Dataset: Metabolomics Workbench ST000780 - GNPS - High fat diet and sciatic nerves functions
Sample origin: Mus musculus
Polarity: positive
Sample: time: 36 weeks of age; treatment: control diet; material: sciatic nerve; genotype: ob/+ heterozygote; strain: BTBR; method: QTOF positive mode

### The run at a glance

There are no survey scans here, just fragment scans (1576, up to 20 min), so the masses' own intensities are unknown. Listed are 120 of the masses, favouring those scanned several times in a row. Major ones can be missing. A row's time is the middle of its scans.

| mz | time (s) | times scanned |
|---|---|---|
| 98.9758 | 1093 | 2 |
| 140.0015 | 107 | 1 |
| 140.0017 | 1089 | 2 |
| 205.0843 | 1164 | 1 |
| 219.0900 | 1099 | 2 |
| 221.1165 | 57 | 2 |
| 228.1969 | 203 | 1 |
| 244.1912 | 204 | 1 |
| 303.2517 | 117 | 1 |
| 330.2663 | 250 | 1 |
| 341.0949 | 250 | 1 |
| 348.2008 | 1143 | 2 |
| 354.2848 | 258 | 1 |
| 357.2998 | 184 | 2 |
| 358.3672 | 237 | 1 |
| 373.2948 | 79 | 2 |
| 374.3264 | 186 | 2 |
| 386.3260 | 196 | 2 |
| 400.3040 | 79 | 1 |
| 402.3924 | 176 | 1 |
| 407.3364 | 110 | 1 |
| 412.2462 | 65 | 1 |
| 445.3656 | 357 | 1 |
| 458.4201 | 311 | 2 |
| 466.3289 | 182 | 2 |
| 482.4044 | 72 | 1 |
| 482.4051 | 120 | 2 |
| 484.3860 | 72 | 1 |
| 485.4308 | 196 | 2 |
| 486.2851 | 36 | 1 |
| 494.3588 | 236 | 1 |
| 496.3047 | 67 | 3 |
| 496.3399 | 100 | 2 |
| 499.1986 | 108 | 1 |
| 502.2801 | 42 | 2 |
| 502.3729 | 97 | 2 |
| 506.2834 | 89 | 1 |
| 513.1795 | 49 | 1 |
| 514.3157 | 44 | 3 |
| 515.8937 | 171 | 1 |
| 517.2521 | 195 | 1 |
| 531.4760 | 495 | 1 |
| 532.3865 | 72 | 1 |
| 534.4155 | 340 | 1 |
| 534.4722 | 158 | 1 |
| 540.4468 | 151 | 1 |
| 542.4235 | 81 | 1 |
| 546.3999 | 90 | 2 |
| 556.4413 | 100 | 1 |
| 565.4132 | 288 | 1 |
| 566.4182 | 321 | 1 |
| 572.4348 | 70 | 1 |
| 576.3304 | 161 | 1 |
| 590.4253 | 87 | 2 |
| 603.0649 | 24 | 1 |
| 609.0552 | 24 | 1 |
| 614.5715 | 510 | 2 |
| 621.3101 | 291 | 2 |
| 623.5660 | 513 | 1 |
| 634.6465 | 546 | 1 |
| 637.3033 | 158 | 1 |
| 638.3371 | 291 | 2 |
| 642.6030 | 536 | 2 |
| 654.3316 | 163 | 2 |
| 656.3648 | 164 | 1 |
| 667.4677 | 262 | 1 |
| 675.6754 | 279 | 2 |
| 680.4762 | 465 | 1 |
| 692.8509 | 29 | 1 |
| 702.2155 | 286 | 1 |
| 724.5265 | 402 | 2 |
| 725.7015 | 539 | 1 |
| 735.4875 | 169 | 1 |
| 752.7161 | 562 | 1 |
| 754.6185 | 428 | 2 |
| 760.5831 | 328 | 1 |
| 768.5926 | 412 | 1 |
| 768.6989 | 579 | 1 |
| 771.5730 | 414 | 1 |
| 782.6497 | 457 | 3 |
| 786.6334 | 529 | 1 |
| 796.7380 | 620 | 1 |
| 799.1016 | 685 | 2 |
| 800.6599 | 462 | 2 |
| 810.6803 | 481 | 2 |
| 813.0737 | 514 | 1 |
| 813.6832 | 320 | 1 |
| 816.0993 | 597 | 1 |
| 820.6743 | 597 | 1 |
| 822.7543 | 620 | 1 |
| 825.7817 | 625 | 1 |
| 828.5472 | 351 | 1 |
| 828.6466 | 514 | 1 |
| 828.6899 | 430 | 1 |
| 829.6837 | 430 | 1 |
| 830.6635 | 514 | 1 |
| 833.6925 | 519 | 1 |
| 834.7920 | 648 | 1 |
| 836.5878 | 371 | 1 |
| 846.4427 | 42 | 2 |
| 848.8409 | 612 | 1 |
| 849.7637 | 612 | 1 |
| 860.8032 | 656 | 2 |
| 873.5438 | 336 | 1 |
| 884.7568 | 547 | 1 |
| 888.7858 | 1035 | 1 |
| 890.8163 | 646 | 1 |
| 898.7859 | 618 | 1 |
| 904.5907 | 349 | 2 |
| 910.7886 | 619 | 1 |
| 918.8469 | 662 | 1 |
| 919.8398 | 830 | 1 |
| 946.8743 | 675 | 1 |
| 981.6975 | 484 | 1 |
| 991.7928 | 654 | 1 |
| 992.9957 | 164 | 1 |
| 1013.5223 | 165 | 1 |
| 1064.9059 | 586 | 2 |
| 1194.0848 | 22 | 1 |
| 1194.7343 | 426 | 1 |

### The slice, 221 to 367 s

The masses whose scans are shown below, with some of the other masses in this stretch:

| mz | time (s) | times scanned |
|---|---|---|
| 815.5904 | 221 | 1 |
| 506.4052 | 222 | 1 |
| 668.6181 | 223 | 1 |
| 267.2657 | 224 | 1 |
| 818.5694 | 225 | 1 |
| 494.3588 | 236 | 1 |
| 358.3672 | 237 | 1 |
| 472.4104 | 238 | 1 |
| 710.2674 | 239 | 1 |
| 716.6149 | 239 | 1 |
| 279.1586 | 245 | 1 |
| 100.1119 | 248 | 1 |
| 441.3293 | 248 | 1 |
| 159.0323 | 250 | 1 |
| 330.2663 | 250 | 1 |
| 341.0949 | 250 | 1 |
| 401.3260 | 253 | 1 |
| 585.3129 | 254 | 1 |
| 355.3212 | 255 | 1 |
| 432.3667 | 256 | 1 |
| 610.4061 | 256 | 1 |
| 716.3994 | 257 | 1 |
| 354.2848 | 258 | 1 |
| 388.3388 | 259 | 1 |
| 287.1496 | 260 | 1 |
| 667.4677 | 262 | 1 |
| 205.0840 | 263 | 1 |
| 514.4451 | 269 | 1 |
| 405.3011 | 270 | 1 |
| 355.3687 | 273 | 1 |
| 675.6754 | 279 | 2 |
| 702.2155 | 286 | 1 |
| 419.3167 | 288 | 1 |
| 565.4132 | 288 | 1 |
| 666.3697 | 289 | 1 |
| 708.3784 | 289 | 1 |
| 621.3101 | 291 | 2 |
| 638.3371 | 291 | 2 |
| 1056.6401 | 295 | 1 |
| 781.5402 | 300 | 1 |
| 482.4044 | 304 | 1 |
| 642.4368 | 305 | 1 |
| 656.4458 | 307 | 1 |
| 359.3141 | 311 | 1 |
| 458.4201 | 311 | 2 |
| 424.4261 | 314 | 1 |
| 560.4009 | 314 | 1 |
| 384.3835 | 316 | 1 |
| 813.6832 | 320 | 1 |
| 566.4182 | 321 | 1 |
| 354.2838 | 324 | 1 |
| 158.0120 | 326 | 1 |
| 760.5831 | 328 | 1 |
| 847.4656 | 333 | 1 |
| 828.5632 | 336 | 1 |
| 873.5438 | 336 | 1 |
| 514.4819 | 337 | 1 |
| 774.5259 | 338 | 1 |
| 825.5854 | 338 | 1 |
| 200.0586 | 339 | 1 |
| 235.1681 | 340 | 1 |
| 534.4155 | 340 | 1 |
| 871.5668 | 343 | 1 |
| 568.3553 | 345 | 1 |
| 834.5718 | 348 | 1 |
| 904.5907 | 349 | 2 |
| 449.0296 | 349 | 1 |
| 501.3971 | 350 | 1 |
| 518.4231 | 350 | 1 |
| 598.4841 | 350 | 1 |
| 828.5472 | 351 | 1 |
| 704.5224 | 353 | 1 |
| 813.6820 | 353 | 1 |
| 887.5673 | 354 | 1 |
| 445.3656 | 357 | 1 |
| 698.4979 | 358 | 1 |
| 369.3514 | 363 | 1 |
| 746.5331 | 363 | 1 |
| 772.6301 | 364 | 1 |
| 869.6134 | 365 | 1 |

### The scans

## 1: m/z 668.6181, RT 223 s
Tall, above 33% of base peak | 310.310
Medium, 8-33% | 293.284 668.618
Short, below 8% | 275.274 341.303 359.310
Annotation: The ion is C41H82NO5+. Confidence 0.98.
Peak formulas, by exact mass: 293.284 C20H37O+ | 310.310 C20H40NO+ | 668.618 precursor

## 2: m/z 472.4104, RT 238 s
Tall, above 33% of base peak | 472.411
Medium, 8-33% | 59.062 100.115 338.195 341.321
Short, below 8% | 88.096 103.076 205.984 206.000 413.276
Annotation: Small ions: 103.076 C5H11O2+, 59.062 C2H7N2+.

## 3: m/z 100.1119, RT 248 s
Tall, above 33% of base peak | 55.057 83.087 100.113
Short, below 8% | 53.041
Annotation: Tentative composition C6H14N+. A better scan would help confirm this.

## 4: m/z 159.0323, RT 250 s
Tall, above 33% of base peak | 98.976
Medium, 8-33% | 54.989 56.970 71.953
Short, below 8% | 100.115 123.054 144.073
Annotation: Likely inorganic or metal-containing ion. Confidence 0.80.

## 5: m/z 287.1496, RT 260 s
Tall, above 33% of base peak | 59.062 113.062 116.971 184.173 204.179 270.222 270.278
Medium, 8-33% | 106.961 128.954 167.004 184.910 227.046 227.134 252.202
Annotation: Tentative composition C14H23O6+. Another ion of the same compound would help confirm this. Some main peaks are unassigned, so the spectrum may be mixed.

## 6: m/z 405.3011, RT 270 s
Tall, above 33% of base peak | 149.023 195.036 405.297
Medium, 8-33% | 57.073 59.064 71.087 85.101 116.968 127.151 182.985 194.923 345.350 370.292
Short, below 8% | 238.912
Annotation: Small ions: 85.101 C6H13+, 71.087 C5H11+.

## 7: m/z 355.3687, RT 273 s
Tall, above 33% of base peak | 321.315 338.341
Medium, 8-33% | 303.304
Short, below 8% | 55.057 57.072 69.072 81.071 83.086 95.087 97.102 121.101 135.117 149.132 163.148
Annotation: Tentative composition C22H47N2O+. Confidence 0.81.
Peak formulas, by exact mass: 83.086 C6H11+ | 97.102 C7H13+ | 121.101 C9H13+ | 135.117 C10H15+ | 149.132 C11H17+ | 338.341 C22H44NO+ loss of NH3

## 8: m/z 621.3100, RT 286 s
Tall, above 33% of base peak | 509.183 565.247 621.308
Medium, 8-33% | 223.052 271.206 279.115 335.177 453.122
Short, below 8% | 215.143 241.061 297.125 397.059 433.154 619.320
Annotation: Ion C33H51O7P2+, likely [M+H]+ of C33H50O7P2; structure open. Confidence 0.95. Class: Benzene and substituted derivatives.
Peak formulas, by exact mass: 215.143 C15H19O+ | 223.052 C11H12O3P+ | 271.206 C19H27O+ | 433.154 C19H31O7P2+ | 453.122 C21H27O7P2+ | 565.247 C29H43O7P2+ loss of C4H8 | 621.308 precursor

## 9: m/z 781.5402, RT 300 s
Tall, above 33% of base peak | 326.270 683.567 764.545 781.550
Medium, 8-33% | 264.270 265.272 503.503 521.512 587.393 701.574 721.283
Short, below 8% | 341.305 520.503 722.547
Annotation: Mass differences fit HPO3 to 701.574, H3PO4 to 683.567.

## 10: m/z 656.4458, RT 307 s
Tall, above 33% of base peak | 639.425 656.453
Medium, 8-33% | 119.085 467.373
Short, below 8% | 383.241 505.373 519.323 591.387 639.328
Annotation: Mass differences fit NH3 to 639.425. Small ions: 119.085 C9H11+.

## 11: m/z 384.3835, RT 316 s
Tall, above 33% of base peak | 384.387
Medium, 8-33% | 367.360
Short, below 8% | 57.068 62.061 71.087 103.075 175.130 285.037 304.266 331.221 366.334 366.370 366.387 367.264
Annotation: Lipid: NAE 22:0 (C24H49NO2, [M+H]+). Branching and the place of the chain on the backbone are not determined.
Peak formulas, by exact mass: 71.087 C5H11+ | 103.075 C5H11O2+ | 367.360 C24H47O2+ loss of NH3 | 384.387 precursor

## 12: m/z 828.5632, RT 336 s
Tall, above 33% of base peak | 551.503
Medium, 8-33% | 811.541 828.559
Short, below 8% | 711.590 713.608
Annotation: phosphatidylinositol; PI 32:0; C41H79O13P; [M+NH4]+.
Peak formulas, by exact mass: 551.503 C35H67O4+ | 828.559 precursor

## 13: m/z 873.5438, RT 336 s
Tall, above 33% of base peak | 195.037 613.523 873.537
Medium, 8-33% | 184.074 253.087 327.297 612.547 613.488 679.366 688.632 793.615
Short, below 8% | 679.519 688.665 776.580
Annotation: [M+H]+ of PI 37:4, C46H81O13P. Confidence 0.93.
Peak formulas, by exact mass: 253.087 C16H13O3+ | 613.523 C40H69O4+ | 679.519 C40H71O8+

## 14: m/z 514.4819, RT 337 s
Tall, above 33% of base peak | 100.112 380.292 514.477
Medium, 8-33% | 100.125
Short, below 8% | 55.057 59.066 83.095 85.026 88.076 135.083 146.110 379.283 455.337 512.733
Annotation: Small ions: 100.112 C6H14N+, 88.076 C4H10NO+.

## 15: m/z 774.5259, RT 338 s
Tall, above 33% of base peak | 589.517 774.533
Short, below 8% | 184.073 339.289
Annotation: Fragments are those of a phosphatidylserine. Mass fits PS 35:2, C41H76NO10P, as [M+H]+.
Peak formulas, by exact mass: 589.517 C38H69O4+ | 774.533 precursor

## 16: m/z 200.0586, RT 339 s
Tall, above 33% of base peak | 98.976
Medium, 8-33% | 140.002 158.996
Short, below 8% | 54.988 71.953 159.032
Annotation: Reads as calcium adduct ion (CaC7H14NO3+). Confidence 0.58.

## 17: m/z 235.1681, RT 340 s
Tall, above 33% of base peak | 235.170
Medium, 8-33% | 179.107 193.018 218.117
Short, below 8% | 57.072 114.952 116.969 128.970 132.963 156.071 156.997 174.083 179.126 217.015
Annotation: Tentative composition C15H23O2+.

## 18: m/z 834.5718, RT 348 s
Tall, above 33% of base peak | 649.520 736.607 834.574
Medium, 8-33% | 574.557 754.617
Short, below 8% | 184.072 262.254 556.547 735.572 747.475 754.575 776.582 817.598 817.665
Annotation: Tentative composition C44H84NO11S+. Confidence 0.75.
Peak formulas, by exact mass: 262.254 C18H32N+ | 574.557 C38H72NO2+ | 649.520 C43H69O4+ | 747.475 C39H71O11S+ loss of C5H13N | 754.617 C44H84NO8+ loss of SO3 | 834.574 precursor

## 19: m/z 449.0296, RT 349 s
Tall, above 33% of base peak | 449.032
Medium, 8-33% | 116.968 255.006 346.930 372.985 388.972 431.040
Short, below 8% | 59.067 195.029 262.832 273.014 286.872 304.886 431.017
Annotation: Likely inorganic or metal-containing ion. Confidence 0.80.

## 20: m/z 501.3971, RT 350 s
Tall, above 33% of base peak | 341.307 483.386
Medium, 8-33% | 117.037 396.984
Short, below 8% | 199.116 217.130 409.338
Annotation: Ranked ion formulas (unconfirmed): C29H57O4S+, score 0.63. Top candidate: [M+H]+ of C29H56O4S. Under C29H57O4S+: assigned product ions: 483.386 C29H55O3S+, 341.307 C21H41O3+, 117.037 C5H9OS+.

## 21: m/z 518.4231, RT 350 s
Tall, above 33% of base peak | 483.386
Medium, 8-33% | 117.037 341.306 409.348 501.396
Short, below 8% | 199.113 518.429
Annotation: Mass differences fit H2O + NH3 to 483.386. Ranked ion formulas (unconfirmed): C29H60NO4S+, score 0.58; C32H56NO4+, score 0.42. Under C29H60NO4S+: peaks explained: 501.396 C29H57O4S+, 483.386 C29H55O3S+, 341.306 C21H41O3+, 117.037 C5H9OS+.

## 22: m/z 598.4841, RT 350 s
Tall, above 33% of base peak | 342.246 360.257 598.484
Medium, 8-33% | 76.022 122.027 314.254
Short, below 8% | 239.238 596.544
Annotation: Tentative composition C35H68NO4S+. Confidence 0.66. Class: Carboxylic acids and derivatives.
Peak formulas, by exact mass: 76.022 C2H6NS+ | 122.027 C3H8NO2S+ | 239.238 C16H31O+ | 314.254 C18H36NOS+ | 342.246 C19H36NO2S+ | 360.257 C19H38NO3S+ | 598.484 precursor
Ranked candidates for C35H67NO4S [M+H]+: 24% 2-[di(hexadecanoyl)amino]-3-sulfanylpropanoic acid, CCCCCCCCCCCCCCCC(=O)N(C(=O)CCCCCCCCCCCCCCC)C(CS)C(=O)O | 13% 2-(hexadecanoylamino)-3-hexadecanoylsulfanylpropanoic acid, CCCCCCCCCCCCCCCC(=O)NC(CSC(=O)CCCCCCCCCCCCCCC)C(=O)O | 63% something else

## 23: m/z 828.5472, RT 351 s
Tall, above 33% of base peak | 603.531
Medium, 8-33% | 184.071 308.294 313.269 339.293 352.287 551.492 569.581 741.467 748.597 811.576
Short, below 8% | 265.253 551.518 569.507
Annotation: Tentative composition C48H79NO8P+. A better scan would help confirm this. Confidence 0.73.
Peak formulas, by exact mass: 265.253 C18H33O+ | 352.287 C21H38NO3+ | 551.518 C39H67O+

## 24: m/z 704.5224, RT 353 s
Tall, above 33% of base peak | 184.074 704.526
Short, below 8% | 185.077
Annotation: PC 30:1, C38H74NO8P, [M+H]+; phosphatidylcholine by its class-specific fragments. Sum composition; the individual chains are not resolved.
Peak formulas, by exact mass: 184.074 C5H15NO4P+ | 704.526 precursor

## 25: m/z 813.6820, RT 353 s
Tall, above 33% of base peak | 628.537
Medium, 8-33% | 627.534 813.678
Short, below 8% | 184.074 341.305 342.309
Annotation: Tentative composition C47H94N2O6P+.

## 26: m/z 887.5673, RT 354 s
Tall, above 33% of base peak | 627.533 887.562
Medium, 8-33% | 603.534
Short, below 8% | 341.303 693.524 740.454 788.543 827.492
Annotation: A weak lead: PI 38:4, C47H83O13P, [M+H]+. Confidence 0.64.
Peak formulas, by exact mass: 603.534 C39H71O4+ | 627.533 C41H71O4+ | 887.562 precursor

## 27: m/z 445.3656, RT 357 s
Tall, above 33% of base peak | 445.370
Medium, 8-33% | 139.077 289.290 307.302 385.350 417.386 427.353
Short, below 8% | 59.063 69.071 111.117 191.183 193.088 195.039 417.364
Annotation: The ion is C29H49O3+. A better scan would help confirm this. Confidence 0.96.
Peak formulas, by exact mass: 69.071 C5H9+ | 111.117 C8H15+ | 139.077 C8H11O2+ | 193.088 C11H13O3+ | 289.290 C21H37+ | 307.302 C21H39O+ | 385.350 C27H45O+ loss of C2H4O2 | 445.370 precursor
Ranked candidates for C29H48O3 [M+H]+: 7% CC(=CCC1=C(C)C(=O)C2(C)OC2(C)C1=O)CCCC(C)CCCC(C)CCCC(C)C | 3% Cc1c(C)c2c(c(C=O)c1O)CCC(C)(CCCC(C)CCCC(C)CCCC(C)C)O2 | 90% something else

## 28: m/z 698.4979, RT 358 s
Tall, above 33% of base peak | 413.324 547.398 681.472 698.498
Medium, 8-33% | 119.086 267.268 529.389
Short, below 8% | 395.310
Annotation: Tentative composition C42H68NO7+. Confidence 0.64.
Peak formulas, by exact mass: 119.086 C9H11+ | 267.268 C18H35O+ | 529.389 C33H53O5+ | 547.398 C33H55O6+ | 681.472 C42H65O7+ loss of NH3 | 698.498 precursor
Ranked candidates for C42H64O7 [M+NH4]+: 23% CCCCCCCCCCCCCCCCCC(=O)OCC(O)C1OC(c2ccc(C)c(C)c2)OC2COC(c3ccc(C)c(C)c3)OC21 | 77% something else

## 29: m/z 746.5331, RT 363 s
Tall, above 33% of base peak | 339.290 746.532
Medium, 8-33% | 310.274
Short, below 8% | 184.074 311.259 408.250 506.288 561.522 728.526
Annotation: A weak lead: PS O-34:2, C40H76NO9P, [M+H]+. Confidence 0.53.
Peak formulas, by exact mass: 184.074 C5H15NO4P+ | 310.274 C19H36NO2+ | 339.290 C21H39O3+ | 506.288 C24H45NO8P+ | 746.532 precursor

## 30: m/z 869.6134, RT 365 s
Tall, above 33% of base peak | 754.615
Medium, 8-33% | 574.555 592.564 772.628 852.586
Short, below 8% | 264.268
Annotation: The ion is C44H89N2O12S+. Another ion of the same compound would help confirm this. Confidence 0.92.
Peak formulas, by exact mass: 264.268 C18H34N+ | 574.555 C38H72NO2+ | 772.628 C44H86NO9+ loss of H3NO3S | 852.586 C44H86NO12S+ loss of NH3

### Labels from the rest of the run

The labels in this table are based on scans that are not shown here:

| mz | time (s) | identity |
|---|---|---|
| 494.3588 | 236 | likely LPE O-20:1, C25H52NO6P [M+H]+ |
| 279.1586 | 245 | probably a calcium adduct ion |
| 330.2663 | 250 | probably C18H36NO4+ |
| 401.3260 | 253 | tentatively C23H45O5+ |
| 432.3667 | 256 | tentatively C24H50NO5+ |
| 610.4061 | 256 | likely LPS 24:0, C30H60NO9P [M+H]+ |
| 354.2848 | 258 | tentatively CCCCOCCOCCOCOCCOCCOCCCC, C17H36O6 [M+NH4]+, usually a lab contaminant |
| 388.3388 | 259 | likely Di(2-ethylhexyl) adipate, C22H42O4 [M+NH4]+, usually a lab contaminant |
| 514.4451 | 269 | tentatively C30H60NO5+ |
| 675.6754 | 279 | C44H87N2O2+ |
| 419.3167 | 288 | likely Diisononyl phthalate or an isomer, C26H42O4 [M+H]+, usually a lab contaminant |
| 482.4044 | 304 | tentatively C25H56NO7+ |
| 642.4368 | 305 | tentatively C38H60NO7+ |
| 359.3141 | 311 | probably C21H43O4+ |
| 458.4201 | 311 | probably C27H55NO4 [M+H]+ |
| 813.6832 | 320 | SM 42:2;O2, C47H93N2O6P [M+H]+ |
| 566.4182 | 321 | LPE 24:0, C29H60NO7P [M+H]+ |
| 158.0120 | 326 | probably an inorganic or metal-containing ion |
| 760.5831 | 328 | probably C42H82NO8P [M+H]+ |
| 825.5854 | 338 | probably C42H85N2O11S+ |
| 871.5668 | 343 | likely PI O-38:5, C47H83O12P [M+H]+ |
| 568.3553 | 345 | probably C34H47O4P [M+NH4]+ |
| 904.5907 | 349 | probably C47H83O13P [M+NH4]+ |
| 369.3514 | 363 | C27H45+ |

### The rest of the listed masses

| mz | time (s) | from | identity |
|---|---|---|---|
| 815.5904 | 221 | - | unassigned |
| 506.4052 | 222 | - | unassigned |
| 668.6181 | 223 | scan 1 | C41H82NO5+ |
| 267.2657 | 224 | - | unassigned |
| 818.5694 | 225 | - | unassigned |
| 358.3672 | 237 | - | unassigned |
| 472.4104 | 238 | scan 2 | unassigned |
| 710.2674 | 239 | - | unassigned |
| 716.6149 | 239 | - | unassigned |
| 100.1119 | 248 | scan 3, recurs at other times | tentatively C6H14N+ (perhaps background, or a peak's tail) |
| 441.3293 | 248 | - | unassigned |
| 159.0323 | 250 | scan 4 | probably an inorganic or metal-containing ion |
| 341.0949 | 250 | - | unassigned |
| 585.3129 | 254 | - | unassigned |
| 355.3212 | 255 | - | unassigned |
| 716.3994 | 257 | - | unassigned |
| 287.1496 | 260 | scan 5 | tentatively C14H23O6+ (the spectrum may be mixed) |
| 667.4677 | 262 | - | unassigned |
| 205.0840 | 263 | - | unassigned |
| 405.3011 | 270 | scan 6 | unassigned |
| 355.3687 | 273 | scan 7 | tentatively C22H47N2O+ |
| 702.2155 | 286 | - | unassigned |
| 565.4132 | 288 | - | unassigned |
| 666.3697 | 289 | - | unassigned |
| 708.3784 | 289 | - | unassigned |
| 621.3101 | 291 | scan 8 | probably C33H50O7P2 [M+H]+ |
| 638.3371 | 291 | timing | probably [M+NH4]+ of the molecule that gives 621.3101 (C33H50O7P2) |
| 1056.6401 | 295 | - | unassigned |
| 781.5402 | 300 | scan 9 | unassigned |
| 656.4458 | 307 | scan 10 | unassigned |
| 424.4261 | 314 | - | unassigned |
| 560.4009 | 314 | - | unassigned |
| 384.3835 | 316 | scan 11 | NAE 22:0, C24H49NO2 [M+H]+ |
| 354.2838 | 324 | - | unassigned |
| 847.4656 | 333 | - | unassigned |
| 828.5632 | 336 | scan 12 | PI 32:0, C41H79O13P [M+NH4]+ |
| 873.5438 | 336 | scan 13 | PI 37:4, C46H81O13P [M+H]+ |
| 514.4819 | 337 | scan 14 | unassigned |
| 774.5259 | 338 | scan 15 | PS 35:2, C41H76NO10P [M+H]+ |
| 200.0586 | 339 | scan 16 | probably a calcium adduct ion |
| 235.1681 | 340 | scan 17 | tentatively C15H23O2+ |
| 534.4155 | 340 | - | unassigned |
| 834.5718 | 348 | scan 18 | tentatively C44H84NO11S+ |
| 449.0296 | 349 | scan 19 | probably an inorganic or metal-containing ion |
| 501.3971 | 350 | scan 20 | unassigned |
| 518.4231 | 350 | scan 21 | unassigned |
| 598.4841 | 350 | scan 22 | tentatively C35H68NO4S+ |
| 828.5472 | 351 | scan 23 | tentatively C48H79NO8P+ |
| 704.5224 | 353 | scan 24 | PC 30:1, C38H74NO8P [M+H]+ |
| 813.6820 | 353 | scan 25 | tentatively C47H94N2O6P+ |
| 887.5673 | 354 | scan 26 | tentatively PI 38:4, C47H83O13P [M+H]+ |
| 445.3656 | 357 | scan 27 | probably C29H49O3+ |
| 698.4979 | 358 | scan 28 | tentatively C42H68NO7+ |
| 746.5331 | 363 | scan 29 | tentatively PS O-34:2, C40H76NO9P [M+H]+ |
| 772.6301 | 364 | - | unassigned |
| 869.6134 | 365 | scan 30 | probably C44H89N2O12S+ |

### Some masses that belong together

- At 291 s, 2 masses probably come from one molecule, C33H50O7P2: 621.3101 [M+H]+ and 638.3371 [M+NH4]+.